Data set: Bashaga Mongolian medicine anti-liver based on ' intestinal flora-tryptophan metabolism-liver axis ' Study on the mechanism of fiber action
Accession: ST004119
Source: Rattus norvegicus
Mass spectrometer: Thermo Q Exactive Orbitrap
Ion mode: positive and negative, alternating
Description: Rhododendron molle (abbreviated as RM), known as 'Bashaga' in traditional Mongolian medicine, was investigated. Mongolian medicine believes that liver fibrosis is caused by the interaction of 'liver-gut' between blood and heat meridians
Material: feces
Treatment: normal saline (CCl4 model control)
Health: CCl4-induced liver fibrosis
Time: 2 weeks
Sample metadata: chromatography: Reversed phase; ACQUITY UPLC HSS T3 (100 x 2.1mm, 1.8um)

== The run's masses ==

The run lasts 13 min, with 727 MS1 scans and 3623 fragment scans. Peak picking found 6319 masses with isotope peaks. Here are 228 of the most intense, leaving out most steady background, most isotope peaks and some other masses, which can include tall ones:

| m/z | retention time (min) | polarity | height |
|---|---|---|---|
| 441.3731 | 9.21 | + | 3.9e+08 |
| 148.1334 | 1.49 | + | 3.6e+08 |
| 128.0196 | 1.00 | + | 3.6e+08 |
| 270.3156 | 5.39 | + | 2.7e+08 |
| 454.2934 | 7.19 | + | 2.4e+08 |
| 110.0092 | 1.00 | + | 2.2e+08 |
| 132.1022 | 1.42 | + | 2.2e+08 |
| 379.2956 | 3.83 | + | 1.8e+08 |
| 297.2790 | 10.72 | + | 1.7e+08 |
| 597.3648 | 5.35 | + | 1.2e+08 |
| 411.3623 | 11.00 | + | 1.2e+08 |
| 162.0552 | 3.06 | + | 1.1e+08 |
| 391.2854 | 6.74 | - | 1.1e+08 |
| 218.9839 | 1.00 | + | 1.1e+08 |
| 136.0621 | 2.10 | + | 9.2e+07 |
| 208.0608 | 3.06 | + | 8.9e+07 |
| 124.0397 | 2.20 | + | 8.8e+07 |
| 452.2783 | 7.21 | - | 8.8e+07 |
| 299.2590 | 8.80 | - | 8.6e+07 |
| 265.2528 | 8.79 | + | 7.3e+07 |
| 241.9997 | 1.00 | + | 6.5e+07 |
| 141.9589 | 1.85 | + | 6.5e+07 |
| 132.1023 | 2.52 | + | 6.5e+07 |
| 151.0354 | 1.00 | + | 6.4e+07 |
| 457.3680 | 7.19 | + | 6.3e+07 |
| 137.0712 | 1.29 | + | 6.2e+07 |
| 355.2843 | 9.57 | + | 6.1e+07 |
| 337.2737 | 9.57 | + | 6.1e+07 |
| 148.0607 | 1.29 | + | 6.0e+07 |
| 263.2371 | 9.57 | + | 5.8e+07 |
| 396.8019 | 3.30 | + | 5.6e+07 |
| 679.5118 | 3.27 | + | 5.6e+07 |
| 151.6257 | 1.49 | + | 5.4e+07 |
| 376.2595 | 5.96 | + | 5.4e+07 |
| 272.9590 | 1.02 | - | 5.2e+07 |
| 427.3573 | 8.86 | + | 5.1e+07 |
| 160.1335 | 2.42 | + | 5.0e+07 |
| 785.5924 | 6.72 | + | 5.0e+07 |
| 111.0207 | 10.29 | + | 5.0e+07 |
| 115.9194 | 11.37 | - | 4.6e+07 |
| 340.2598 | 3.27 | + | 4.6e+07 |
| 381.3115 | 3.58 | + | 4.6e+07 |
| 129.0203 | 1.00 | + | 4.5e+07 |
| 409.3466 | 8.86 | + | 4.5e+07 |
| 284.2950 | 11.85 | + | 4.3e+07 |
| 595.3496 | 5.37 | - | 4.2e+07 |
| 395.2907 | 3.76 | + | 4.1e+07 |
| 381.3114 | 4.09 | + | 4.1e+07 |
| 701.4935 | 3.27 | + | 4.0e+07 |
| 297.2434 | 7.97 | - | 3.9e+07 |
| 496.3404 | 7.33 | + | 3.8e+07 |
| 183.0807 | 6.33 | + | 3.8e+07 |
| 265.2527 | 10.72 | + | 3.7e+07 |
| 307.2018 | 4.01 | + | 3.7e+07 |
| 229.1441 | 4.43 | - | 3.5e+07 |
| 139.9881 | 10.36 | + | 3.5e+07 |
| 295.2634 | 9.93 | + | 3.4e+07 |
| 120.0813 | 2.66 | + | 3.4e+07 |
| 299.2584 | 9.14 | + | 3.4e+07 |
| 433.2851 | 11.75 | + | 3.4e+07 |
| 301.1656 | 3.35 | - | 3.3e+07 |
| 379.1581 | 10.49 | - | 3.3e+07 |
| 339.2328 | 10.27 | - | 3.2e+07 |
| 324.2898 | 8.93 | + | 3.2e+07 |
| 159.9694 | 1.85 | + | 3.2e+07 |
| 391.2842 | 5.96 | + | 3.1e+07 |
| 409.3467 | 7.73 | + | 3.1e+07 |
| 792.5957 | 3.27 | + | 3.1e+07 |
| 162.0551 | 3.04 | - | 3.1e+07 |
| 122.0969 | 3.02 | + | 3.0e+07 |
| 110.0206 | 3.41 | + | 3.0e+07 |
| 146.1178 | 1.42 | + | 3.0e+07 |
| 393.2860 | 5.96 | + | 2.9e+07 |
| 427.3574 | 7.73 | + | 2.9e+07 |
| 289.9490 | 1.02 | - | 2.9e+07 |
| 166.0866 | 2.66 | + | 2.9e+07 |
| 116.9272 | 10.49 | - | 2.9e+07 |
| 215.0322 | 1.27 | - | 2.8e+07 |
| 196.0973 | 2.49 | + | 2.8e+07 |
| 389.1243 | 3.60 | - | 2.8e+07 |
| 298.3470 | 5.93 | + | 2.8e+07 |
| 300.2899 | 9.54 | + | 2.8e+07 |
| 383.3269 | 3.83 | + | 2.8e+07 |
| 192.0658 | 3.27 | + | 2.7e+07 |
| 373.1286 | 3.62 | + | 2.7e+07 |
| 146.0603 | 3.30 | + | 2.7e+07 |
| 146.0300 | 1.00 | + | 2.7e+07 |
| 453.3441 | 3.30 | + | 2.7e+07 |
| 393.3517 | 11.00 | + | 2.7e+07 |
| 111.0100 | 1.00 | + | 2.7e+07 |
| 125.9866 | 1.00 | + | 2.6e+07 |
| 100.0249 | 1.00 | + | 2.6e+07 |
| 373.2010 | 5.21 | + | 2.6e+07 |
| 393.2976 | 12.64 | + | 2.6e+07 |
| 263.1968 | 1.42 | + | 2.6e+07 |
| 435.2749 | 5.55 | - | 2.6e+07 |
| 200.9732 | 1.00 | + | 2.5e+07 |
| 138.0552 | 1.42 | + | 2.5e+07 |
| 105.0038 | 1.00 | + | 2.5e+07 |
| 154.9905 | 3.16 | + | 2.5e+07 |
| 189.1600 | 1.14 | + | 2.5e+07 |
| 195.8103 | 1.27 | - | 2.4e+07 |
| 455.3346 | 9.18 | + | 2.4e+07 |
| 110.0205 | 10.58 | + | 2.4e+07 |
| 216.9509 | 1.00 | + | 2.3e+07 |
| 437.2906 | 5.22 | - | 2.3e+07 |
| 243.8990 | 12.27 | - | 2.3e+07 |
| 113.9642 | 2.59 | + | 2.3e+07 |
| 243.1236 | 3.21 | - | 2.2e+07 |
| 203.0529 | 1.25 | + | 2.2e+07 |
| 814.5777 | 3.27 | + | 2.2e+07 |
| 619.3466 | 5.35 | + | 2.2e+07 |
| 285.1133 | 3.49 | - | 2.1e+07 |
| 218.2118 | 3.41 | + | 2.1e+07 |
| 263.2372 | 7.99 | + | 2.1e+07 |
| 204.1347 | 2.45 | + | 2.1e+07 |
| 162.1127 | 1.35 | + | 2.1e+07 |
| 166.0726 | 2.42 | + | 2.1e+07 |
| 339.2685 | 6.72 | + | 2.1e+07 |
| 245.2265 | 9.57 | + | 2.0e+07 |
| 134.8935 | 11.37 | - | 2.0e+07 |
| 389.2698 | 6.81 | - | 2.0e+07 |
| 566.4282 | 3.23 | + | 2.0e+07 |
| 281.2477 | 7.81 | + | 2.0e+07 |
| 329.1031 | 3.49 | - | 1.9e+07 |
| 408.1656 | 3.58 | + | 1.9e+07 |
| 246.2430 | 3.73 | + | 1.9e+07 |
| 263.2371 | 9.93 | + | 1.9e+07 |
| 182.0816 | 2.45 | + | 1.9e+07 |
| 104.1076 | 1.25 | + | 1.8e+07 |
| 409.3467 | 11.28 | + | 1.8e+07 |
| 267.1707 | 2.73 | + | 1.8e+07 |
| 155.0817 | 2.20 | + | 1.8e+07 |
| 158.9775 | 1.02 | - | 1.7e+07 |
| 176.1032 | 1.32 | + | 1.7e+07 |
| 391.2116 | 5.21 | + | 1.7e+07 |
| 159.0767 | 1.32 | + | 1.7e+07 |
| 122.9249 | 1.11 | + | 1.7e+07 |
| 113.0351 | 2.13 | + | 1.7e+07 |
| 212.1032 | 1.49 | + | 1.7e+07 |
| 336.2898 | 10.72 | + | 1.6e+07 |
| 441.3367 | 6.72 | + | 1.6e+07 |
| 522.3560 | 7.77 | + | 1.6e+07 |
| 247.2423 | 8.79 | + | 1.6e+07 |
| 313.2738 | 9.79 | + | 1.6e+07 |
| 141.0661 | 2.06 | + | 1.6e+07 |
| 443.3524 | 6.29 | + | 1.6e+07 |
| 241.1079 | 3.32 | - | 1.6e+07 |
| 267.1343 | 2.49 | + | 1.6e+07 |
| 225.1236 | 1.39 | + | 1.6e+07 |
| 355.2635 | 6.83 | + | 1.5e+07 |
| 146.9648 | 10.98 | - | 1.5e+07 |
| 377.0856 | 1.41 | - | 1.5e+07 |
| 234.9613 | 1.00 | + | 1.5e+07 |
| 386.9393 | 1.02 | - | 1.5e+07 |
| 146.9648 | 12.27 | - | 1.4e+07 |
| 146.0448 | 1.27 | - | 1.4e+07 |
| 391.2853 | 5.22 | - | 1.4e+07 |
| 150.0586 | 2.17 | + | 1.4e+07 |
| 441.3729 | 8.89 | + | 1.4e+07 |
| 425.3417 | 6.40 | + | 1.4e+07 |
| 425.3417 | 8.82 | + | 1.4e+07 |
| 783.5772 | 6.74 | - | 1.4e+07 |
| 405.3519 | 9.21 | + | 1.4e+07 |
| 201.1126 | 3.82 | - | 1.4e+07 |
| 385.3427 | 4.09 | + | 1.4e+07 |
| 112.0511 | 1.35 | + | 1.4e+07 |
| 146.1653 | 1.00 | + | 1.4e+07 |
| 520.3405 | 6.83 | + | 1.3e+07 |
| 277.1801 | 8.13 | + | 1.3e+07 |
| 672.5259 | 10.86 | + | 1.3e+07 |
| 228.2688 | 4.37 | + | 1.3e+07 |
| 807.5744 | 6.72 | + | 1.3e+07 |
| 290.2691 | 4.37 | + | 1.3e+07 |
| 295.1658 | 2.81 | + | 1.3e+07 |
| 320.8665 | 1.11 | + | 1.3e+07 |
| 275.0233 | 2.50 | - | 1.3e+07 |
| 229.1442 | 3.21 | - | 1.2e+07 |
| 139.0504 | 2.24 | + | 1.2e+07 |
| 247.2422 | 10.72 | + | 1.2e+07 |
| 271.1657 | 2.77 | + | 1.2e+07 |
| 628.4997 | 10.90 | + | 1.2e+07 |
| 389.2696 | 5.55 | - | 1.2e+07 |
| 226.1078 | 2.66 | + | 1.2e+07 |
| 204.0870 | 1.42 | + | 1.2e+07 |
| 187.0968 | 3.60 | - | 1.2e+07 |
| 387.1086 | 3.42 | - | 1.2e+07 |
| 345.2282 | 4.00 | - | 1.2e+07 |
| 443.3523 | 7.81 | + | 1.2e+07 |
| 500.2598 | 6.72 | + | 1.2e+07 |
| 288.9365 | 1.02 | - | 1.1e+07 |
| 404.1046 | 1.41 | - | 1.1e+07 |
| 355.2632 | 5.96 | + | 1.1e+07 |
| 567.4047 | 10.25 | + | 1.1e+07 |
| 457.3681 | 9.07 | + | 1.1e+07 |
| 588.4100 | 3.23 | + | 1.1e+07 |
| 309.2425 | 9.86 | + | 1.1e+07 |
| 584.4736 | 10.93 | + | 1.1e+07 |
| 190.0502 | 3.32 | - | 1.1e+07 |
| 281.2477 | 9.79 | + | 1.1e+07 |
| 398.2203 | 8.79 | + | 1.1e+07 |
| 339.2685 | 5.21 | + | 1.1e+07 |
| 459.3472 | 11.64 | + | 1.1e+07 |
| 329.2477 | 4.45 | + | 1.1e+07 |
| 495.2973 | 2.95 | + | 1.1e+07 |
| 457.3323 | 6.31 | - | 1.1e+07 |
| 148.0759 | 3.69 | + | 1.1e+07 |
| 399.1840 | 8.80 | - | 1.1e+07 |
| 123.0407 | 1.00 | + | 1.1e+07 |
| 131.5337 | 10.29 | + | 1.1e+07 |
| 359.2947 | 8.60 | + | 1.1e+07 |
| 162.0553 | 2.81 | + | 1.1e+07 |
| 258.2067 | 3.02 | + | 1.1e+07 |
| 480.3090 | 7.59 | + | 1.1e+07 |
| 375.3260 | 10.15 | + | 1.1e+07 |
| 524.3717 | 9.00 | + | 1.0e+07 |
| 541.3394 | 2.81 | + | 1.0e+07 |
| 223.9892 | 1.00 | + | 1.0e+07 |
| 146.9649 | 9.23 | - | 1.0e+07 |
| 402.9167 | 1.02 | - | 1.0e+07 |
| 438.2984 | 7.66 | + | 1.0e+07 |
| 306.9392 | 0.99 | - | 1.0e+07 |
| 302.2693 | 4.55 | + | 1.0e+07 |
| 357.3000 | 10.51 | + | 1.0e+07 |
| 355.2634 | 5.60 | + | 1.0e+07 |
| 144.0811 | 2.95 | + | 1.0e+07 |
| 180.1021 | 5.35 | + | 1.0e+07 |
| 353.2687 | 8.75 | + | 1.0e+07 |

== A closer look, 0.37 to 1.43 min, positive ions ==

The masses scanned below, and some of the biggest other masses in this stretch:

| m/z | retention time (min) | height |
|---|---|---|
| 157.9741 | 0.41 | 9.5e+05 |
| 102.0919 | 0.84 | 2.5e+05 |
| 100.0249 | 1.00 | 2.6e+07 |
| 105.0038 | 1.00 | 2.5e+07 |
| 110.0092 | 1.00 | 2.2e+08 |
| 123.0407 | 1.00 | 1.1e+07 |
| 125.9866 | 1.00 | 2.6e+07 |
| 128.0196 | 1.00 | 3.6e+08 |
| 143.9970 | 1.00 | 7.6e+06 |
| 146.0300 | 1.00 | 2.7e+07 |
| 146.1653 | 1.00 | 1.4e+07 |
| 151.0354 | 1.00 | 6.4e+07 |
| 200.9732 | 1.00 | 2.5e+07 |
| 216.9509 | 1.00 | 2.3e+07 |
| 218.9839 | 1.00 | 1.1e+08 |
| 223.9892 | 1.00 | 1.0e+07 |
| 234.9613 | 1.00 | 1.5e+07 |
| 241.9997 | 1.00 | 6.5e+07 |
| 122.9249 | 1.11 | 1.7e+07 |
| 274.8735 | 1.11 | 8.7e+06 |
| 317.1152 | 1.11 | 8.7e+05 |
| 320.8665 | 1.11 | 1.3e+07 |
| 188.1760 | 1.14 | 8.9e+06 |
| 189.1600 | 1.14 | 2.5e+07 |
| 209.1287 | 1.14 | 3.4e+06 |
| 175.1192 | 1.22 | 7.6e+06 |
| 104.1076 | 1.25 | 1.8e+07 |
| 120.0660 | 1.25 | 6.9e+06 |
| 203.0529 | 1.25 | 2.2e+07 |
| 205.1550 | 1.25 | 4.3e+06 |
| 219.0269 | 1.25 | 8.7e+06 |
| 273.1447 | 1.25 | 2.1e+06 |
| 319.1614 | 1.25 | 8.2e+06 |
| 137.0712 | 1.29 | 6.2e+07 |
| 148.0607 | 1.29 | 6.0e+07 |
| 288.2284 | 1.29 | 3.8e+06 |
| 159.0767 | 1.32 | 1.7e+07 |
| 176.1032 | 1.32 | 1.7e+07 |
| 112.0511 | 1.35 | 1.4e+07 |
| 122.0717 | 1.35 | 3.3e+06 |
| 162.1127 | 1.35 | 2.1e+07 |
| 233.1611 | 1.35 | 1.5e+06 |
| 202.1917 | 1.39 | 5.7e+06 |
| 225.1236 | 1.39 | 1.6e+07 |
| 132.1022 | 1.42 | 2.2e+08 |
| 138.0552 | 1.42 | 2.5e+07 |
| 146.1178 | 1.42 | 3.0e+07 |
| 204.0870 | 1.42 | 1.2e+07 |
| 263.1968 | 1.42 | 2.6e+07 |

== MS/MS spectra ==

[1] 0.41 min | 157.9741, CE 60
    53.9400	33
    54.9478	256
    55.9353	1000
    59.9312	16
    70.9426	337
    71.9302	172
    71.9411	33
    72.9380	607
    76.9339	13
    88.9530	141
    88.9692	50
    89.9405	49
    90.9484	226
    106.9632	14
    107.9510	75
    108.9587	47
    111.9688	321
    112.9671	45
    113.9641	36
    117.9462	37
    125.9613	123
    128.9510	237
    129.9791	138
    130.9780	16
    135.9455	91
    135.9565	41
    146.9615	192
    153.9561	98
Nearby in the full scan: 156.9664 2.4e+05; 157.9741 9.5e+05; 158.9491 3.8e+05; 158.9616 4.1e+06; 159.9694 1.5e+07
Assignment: Reads as inorganic or metal-containing ion. Confidence 0.80.

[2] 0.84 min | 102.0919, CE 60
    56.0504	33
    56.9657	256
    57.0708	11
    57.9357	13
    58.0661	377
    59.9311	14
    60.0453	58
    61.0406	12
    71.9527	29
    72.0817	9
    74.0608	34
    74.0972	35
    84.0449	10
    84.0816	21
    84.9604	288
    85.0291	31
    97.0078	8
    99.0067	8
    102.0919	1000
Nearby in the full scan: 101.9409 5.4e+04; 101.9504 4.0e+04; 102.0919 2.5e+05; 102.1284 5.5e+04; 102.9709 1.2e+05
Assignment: The ion is C5H12NO+.

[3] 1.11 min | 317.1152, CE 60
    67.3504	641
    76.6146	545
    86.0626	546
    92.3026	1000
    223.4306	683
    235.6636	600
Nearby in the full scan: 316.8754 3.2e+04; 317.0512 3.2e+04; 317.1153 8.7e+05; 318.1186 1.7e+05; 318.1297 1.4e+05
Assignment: The ion is C16H22KO4+. Another ion of the same compound would help confirm this. Some main peaks are unassigned, so the spectrum may be mixed.

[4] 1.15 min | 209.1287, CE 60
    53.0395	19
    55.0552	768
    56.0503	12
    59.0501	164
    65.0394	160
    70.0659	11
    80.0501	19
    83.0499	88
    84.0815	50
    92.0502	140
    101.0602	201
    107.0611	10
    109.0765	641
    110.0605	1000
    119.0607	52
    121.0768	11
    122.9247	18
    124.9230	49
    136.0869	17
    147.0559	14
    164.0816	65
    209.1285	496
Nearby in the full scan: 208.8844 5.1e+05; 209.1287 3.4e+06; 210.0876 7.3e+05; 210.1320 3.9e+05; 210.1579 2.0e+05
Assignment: The ion is C11H17N2O2+. Confidence 0.98.
Assigned peaks: 55.0552 = C4H7+; 59.0501 = C3H7O+; 65.0394 = C5H5+; 83.0499 = C5H7O+; 84.0815 = C5H10N+; 92.0502 = C6H6N+; 101.0602 = C5H9O2+; 109.0765 = C6H9N2+; 110.0605 = C6H8NO+; 119.0607 = C7H7N2+; 209.1285 = C11H17N2O2+ (precursor)

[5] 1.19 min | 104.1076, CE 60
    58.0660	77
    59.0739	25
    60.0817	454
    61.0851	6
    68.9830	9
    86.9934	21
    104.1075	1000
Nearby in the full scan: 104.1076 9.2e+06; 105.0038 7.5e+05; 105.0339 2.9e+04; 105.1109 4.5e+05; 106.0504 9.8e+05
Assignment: Best structure, with high confidence: Choline, C[N+](C)(C)CCO (C5H14NO, [M]+). Confidence 0.93. Class: Organonitrogen compounds.
Assigned peaks: 58.0660 = C3H8N+ dimethyliminium; 60.0817 = C3H10N+ protonated trimethylamine; 104.1075 = C5H14NO+ (precursor)
Structure candidates for C5H14NO [M]+, most likely first: Choline, C[N+](C)(C)CCO, p=0.93; none of these, p=0.07

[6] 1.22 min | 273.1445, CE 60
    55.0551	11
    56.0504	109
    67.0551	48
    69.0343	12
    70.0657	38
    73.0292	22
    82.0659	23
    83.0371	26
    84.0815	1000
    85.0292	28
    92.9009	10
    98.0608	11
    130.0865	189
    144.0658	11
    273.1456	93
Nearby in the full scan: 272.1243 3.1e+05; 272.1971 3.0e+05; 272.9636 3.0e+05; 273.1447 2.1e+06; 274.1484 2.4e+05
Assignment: The ion is C12H21N2O5+. Confidence 0.98. Class: Carboxylic acids and derivatives.
Assigned peaks: 56.0504 = C3H6N+; 67.0551 = C5H7+; 84.0815 = C5H10N+; 130.0865 = C6H12NO2+; 273.1456 = C12H21N2O5+ (precursor)

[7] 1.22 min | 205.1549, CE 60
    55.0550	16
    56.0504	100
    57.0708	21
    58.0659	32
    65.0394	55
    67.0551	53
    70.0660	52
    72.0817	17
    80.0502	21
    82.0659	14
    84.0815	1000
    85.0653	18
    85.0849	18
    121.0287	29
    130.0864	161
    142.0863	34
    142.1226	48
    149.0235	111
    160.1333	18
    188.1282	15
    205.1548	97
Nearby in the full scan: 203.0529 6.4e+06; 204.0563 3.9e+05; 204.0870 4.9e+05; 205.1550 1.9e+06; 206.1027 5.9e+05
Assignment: C9H21N2O3+; most likely C9H20N2O3 as [M+H]+. No structure assigned. Confidence 0.99.
Assigned peaks: 56.0504 = C3H6N+; 65.0394 = C5H5+; 67.0551 = C5H7+; 70.0660 = C4H8N+; 84.0815 = C5H10N+; 130.0864 = C6H12NO2+; 142.1226 = C8H16NO+; 205.1548 = C9H21N2O3+ (precursor)
Structure candidates for C9H20N2O3 [M+H]+, most likely first: CC(O)CNCCCCC(N)C(=O)O (in silico), p=0.18; 2-amino-6-(1-hydroxypropan-2-ylamino)hexanoic acid, CC(CO)NCCCCC(N)C(=O)O, p=0.17; 2-amino-6-(3-hydroxypropylamino)hexanoic acid, NC(CCCCNCCCO)C(=O)O, p=0.03; none of these, p=0.62

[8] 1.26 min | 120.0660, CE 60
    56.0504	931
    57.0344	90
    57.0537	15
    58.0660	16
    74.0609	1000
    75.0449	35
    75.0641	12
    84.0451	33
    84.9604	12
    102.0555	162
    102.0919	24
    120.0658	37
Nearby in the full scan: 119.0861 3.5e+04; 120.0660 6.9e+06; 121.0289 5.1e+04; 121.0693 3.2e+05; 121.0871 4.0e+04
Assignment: C4H10NO3+; most likely C4H9NO3 as [M+H]+. No structure assigned. Confidence 1.00.
Assigned peaks: 56.0504 = C3H6N+; 57.0344 = C3H5O+; 74.0609 = C3H8NO+; 102.0555 = C4H8NO2+; 120.0658 = C4H10NO3+ (precursor)
Structure candidates for C4H9NO3 [M+H]+, most likely first: threonine, CC(O)C(N)C(=O)O, p=0.16; none of these, p=0.84

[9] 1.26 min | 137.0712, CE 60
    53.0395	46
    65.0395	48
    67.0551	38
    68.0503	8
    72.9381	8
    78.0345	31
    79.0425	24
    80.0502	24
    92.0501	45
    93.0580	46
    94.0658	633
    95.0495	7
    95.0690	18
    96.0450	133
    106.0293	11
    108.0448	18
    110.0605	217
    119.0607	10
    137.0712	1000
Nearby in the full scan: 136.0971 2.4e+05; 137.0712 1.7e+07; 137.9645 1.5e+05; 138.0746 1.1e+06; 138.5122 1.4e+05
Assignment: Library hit: 1-Methylnicotinamide; C7H9N2O; [M]+; C[n+]1cccc(C(N)=O)c1.
Assigned peaks: 53.0395 = C4H5+; 65.0395 = C5H5+; 67.0551 = C5H7+; 78.0345 = C5H4N+; 80.0502 = C5H6N+; 92.0501 = C6H6N+; 94.0658 = C6H8N+; 95.0495 = C6H7O+; 96.0450 = C5H6NO+; 106.0293 = C6H4NO+; 108.0448 = C6H6NO+; 110.0605 = C6H8NO+; 119.0607 = C7H7N2+; 137.0712 = C7H9N2O+ (precursor)

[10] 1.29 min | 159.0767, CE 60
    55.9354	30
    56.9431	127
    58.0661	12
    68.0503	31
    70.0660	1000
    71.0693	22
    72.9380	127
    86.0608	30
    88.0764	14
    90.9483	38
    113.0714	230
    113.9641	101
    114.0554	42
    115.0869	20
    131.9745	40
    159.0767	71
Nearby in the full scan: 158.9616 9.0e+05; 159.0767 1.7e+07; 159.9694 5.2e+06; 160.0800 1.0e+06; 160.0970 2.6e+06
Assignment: The ion is C6H11N2O3+. Confidence 1.00. Class: Carboxylic acids and derivatives.
Assigned peaks: 70.0660 = C4H8N+; 113.0714 = C5H9N2O+; 114.0554 = C5H8NO2+; 159.0767 = C6H11N2O3+ (precursor)

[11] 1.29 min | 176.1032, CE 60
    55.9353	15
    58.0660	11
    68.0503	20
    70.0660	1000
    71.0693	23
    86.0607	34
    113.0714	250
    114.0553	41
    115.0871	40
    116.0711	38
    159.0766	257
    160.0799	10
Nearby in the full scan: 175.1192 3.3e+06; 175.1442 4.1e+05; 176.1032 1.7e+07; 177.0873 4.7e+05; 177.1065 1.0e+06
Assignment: [M+H]+, C6H13N3O3, N(CCCC(N)C(=O)O)C(=N)O, Citrulline [level 2].
Assigned peaks: 68.0503 = C4H6N+; 70.0660 = C4H8N+; 86.0607 = C4H8NO+; 113.0714 = C5H9N2O+; 114.0553 = C5H8NO2+; 115.0871 = C5H11N2O+; 116.0711 = C5H10NO2+ (*CCCC(N)C(=O)O); 159.0766 = C6H11N2O3+

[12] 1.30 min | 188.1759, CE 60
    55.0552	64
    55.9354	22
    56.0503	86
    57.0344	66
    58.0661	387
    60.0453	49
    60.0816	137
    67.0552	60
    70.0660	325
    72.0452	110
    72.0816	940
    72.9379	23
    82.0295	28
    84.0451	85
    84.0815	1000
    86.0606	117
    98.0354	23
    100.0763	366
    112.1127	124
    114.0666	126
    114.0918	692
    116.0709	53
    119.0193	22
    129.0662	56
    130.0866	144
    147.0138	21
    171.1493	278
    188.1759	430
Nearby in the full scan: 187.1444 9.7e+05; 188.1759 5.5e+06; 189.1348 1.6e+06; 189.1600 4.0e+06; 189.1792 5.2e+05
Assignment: C9H22N3O+; most likely C9H21N3O as [M+H]+. No structure assigned. Confidence 0.83.
Assigned peaks: 55.0552 = C4H7+; 56.0503 = C3H6N+; 57.0344 = C3H5O+; 58.0661 = C3H8N+; 60.0453 = C2H6NO+; 60.0816 = C3H10N+; 67.0552 = C5H7+; 70.0660 = C4H8N+; 72.0452 = C3H6NO+; 72.0816 = C4H10N+; 84.0451 = C4H6NO+; 84.0815 = C5H10N+; 86.0606 = C4H8NO+; 100.0763 = C5H10NO+; 112.1127 = C7H14N+; 114.0918 = C6H12NO+; 171.1493 = C9H19N2O+; 188.1759 = C9H22N3O+ (precursor)
Structure candidates for C9H21N3O [M+H]+, most likely first: N8-Acetylspermidine, CC(=O)NCCCCNCCCN, p=0.13; N1-Acetylspermidine, CC(=O)NCCCNCCCCN, p=0.09; none of these, p=0.78

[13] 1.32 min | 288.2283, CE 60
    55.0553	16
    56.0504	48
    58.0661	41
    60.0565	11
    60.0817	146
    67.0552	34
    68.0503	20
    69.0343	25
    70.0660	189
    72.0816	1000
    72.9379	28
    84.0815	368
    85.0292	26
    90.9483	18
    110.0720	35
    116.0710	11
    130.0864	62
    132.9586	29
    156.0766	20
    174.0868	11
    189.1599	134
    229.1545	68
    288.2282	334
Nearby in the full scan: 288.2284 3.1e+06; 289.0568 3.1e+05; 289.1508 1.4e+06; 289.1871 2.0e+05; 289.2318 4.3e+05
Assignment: Best ion formula, uncertain: C14H30N3O3+. Confidence 0.50.
Assigned peaks: 56.0504 = C3H6N+; 58.0661 = C3H8N+; 60.0817 = C3H10N+; 70.0660 = C4H8N+; 72.0816 = C4H10N+; 84.0815 = C5H10N+; 130.0864 = C6H12NO2+; 189.1599 = C9H21N2O2+; 288.2282 = C14H30N3O3+ (precursor)

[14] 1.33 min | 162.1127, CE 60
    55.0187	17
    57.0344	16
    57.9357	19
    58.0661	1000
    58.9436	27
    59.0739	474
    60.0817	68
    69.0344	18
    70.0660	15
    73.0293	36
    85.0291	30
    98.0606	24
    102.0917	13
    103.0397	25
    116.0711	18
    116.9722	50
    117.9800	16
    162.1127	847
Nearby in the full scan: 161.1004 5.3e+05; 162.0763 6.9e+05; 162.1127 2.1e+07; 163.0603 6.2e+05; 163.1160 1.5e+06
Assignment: The ion is C7H16NO3+. Confidence 1.00.
Assigned peaks: 58.0661 = C3H8N+; 60.0817 = C3H10N+; 162.1127 = C7H16NO3+ (precursor)
Structure candidates, most likely first: C[N+](C)(C)CC(O)C(=O)CO as [M]+ (in silico), p=0.16; homoserine betaine, C[N+](C)(C)C(CCO)C(=O)[O-] as [M+H]+, p=0.08; (2-hydroxy-3-methoxy-3-oxopropyl)-trimethylazanium, COC(=O)C(O)C[N+](C)(C)C as [M]+, p=0.06; Carnitine, C[N+](C)(C)CC(O)CC(=O)O as [M]+, p=0.05; C[N+](C)(C)C(C=O)C(O)CO as [M]+ (in silico), p=0.03; none of these, p=0.62

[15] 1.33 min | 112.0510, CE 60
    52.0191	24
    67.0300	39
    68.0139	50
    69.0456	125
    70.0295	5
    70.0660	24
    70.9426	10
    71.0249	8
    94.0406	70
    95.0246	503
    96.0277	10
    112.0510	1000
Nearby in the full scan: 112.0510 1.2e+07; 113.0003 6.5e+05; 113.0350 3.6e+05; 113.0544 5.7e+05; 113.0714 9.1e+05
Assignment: [M+H]+ of Cytosine (C4H5N3O); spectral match. N=c1ccnc(O)[nH]1.
Assigned peaks: 67.0300 = C3H3N2+; 68.0139 = C3H2NO+; 69.0456 = C3H5N2+; 71.0249 = C2H3N2O+; 94.0406 = C4H4N3+; 95.0246 = C4H3N2O+; 112.0510 = C4H6N3O+ (precursor)

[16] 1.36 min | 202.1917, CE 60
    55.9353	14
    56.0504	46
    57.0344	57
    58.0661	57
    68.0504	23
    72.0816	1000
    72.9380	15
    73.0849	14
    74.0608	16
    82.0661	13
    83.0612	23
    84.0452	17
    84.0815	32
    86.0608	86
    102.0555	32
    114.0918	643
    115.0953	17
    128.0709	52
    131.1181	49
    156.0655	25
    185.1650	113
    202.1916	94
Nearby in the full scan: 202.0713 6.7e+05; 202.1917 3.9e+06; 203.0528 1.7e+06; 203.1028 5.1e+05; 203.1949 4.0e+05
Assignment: Tentatively N-[4-(4-aminobutylamino)butyl]acetamide, CC(=O)NCCCCNCCCCN (C10H23N3O, [M+H]+). Confidence 0.70. Class: Carboximidic acids and derivatives.
Assigned peaks: 56.0504 = C3H6N+; 57.0344 = C3H5O+; 58.0661 = C3H8N+; 72.0816 = C4H10N+; 86.0608 = C4H8NO+; 114.0918 = C6H12NO+; 131.1181 = C6H15N2O+; 185.1650 = C10H21N2O+; 202.1916 = C10H24N3O+ (precursor)
Structure candidates for C10H23N3O [M+H]+, most likely first: N-[4-(4-aminobutylamino)butyl]acetamide, CC(=O)NCCCCNCCCCN, p=0.70; none of these, p=0.30

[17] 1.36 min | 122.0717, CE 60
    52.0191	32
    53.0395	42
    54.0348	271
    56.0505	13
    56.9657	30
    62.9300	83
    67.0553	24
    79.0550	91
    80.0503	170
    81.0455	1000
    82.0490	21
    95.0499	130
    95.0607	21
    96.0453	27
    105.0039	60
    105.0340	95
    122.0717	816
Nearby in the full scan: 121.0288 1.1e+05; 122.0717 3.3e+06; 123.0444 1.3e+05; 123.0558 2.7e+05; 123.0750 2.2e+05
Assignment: The ion is C6H8N3+. Confidence 1.00.
Assigned peaks: 53.0395 = C4H5+; 54.0348 = C3H4N+; 80.0503 = C5H6N+; 81.0455 = C4H5N2+; 122.0717 = C6H8N3+ (precursor)

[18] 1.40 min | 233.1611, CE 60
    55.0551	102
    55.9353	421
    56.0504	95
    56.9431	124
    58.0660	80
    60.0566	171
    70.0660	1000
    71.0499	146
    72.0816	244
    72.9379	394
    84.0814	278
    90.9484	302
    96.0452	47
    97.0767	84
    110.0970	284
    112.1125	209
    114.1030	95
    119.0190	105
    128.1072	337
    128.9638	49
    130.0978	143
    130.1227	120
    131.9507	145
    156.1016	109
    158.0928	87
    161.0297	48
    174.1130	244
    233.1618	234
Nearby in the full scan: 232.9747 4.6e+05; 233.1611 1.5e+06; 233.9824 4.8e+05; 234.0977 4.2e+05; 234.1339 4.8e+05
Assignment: Best ion formula, uncertain: C9H21N4O3+. Confidence 0.54.
Assigned peaks: 55.0551 = C4H7+; 56.0504 = C3H6N+; 58.0660 = C3H8N+; 70.0660 = C4H8N+; 71.0499 = C4H7O+; 72.0816 = C4H10N+; 84.0814 = C5H10N+; 96.0452 = C5H6NO+; 97.0767 = C5H9N2+; 110.0970 = C7H12N+; 112.1125 = C7H14N+; 114.1030 = C5H12N3+; 128.1072 = C7H14NO+; 130.0978 = C5H12N3O+; 130.1227 = C7H16NO+; 158.0928 = C6H12N3O2+; 174.1130 = C8H16NO3+; 233.1618 = C9H21N4O3+ (precursor)
Structure candidates for C9H20N4O3 [M+H]+, most likely first: CC(O)CNC(CCCN=C(N)N)C(=O)O (in silico), p=0.06; NC(N)=NCCCC(NCCCO)C(=O)O (in silico), p=0.03; 3-Epi-Deoxynegamycin, CN(CC(=O)O)NC(=O)CC(N)CCCN, p=0.03; none of these, p=0.88

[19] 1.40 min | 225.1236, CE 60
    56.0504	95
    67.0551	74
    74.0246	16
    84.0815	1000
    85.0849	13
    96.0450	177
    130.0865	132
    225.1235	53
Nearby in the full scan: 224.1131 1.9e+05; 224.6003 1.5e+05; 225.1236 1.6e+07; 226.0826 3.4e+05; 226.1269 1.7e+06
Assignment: The ion is C11H17N2O3+. Confidence 1.00.
Assigned peaks: 56.0504 = C3H6N+; 67.0551 = C5H7+; 84.0815 = C5H10N+; 96.0450 = C5H6NO+; 130.0865 = C6H12NO2+; 225.1235 = C11H17N2O3+ (precursor)
Structure candidates, most likely first: 2-amino-6-(3-hydroxypyridin-1-ium-1-yl)hexanoic acid, NC(CCCC[n+]1cccc(O)c1)C(=O)O as [M]+, p=0.22; NC(CCCCn1ccc(=O)cc1)C(=O)O as [M+H]+ (in silico), p=0.06; none of these, p=0.72

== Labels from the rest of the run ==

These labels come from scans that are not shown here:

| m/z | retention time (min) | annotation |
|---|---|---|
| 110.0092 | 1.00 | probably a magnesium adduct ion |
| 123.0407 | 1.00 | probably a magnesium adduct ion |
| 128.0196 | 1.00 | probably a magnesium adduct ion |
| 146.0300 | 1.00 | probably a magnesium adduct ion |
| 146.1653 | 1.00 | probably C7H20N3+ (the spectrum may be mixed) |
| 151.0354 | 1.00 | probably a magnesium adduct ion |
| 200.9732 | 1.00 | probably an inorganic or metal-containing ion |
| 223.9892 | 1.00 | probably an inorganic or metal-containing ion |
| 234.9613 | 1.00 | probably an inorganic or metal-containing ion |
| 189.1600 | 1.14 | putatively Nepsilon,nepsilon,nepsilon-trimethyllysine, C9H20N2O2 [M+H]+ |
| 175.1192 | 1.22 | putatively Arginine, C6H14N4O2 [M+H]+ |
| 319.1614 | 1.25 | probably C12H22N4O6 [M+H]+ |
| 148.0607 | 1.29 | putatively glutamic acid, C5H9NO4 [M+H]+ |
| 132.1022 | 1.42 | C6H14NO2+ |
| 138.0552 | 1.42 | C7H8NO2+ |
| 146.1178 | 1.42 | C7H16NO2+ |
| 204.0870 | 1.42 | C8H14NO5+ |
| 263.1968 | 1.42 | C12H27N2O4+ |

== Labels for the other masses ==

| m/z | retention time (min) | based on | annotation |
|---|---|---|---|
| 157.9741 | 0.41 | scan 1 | probably an inorganic or metal-containing ion |
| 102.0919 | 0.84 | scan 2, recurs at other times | probably C5H12NO+ (perhaps background, or a peak's tail) |
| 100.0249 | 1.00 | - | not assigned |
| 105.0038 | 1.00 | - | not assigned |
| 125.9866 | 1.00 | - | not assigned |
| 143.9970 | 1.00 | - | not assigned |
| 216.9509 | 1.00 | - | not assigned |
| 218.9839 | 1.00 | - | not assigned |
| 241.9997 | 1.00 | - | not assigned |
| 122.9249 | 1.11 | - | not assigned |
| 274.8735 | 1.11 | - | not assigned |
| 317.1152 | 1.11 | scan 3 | probably C16H22KO4+ (the spectrum may be mixed) |
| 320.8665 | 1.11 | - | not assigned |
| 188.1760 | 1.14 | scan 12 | probably C9H21N3O [M+H]+ |
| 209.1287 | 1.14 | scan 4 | C11H17N2O2+ |
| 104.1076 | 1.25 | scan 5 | Choline, C5H14NO [M]+ |
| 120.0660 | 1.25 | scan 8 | probably C4H9NO3 [M+H]+ |
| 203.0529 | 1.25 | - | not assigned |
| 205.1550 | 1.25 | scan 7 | probably C9H20N2O3 [M+H]+ |
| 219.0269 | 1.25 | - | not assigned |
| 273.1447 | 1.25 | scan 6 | C12H21N2O5+ |
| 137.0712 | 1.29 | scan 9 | putatively 1-Methylnicotinamide, C7H9N2O [M]+ |
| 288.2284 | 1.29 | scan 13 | tentatively C14H30N3O3+ |
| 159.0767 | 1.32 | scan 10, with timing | probably [M+H-NH3]+ of the molecule that gives 176.1032 (putatively Citrulline) |
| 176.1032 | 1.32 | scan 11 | putatively Citrulline, C6H13N3O3 [M+H]+ |
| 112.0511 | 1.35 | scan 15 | putatively Cytosine, C4H5N3O [M+H]+ |
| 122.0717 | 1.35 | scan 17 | C6H8N3+ |
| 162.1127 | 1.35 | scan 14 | C7H16NO3+ |
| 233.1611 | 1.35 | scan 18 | tentatively C9H21N4O3+ |
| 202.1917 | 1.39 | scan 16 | tentatively N-[4-(4-aminobutylamino)butyl]acetamide, C10H23N3O [M+H]+ |
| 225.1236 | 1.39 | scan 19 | C11H17N2O3+ |

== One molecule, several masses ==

- At 1.32 min, 2 masses probably come from one molecule, putatively Citrulline (C6H13N3O3): 176.1032 [M+H]+ and 159.0767 [M+H-NH3]+.